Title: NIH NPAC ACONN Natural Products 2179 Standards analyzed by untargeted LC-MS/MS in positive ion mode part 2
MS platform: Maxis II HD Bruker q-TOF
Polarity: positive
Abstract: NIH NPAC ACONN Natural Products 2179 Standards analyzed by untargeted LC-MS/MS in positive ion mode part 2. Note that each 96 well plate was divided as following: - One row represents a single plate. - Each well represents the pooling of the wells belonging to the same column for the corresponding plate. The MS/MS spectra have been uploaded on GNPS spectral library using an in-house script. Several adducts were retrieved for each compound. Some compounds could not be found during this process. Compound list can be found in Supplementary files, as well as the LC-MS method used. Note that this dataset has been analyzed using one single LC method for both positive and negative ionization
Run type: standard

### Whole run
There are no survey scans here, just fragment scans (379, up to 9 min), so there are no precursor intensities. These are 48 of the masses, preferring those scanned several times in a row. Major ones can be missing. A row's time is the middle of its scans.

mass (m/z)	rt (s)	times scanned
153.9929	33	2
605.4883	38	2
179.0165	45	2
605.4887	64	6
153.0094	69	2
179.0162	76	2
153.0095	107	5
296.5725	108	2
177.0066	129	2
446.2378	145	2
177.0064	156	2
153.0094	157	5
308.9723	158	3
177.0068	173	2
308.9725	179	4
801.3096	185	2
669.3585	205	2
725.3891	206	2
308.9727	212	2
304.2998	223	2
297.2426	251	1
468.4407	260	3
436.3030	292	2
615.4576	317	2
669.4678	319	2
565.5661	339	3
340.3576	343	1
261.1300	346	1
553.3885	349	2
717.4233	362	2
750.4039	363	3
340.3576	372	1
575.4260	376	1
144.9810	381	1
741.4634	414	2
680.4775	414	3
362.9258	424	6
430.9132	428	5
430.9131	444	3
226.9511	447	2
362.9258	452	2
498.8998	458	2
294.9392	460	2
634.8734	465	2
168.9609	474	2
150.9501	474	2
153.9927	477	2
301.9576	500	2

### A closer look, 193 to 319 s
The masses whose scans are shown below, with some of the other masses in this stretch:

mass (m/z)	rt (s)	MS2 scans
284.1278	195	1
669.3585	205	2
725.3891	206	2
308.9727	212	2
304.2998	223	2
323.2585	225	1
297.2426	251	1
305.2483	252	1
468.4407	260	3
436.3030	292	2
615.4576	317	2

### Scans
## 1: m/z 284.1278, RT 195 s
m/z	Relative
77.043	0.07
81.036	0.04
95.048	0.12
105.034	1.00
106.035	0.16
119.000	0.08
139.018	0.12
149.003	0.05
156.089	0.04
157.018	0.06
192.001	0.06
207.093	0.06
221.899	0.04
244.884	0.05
Assigned product ions: 105.034 C7H5O+, 95.048 C6H7O+. Composition C17H18NO3+; not identified further. (p = 1.00)

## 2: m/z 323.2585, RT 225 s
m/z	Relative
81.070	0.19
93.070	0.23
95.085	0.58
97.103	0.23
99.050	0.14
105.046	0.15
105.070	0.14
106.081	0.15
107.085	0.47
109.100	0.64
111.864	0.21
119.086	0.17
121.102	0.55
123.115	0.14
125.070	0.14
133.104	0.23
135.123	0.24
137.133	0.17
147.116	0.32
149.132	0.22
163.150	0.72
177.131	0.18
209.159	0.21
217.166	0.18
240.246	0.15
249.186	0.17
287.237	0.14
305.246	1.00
Fragments: 305.246 C20H33O2+, 163.150 C12H19+. Composition C20H35O3+; not identified further. (p = 0.99)

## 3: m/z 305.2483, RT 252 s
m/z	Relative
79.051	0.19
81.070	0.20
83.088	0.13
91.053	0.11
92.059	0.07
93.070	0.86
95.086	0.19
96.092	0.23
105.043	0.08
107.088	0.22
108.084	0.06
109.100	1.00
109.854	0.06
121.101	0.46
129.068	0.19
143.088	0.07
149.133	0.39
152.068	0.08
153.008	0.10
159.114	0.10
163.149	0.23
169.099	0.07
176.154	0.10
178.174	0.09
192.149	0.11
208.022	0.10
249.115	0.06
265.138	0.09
Peaks explained: 163.149 C12H19+, 149.133 C11H17+, 121.101 C9H13+, 109.100 C8H13+, 93.070 C7H9+, 81.070 C6H9+. Composition C20H33O2+; not identified further. (p = 1.00)

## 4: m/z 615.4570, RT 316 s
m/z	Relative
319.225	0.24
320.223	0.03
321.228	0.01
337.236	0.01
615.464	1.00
Composition C36H64NaO6+; not identified further. (p = 0.96) Class: Fatty Acyls.

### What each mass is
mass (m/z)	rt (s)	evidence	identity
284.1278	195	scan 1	C17H18NO3+
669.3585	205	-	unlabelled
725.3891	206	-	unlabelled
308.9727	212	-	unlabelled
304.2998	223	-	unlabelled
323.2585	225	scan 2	C20H35O3+
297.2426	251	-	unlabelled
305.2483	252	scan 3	C20H33O2+
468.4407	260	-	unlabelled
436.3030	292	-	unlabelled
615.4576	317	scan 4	C36H64NaO6+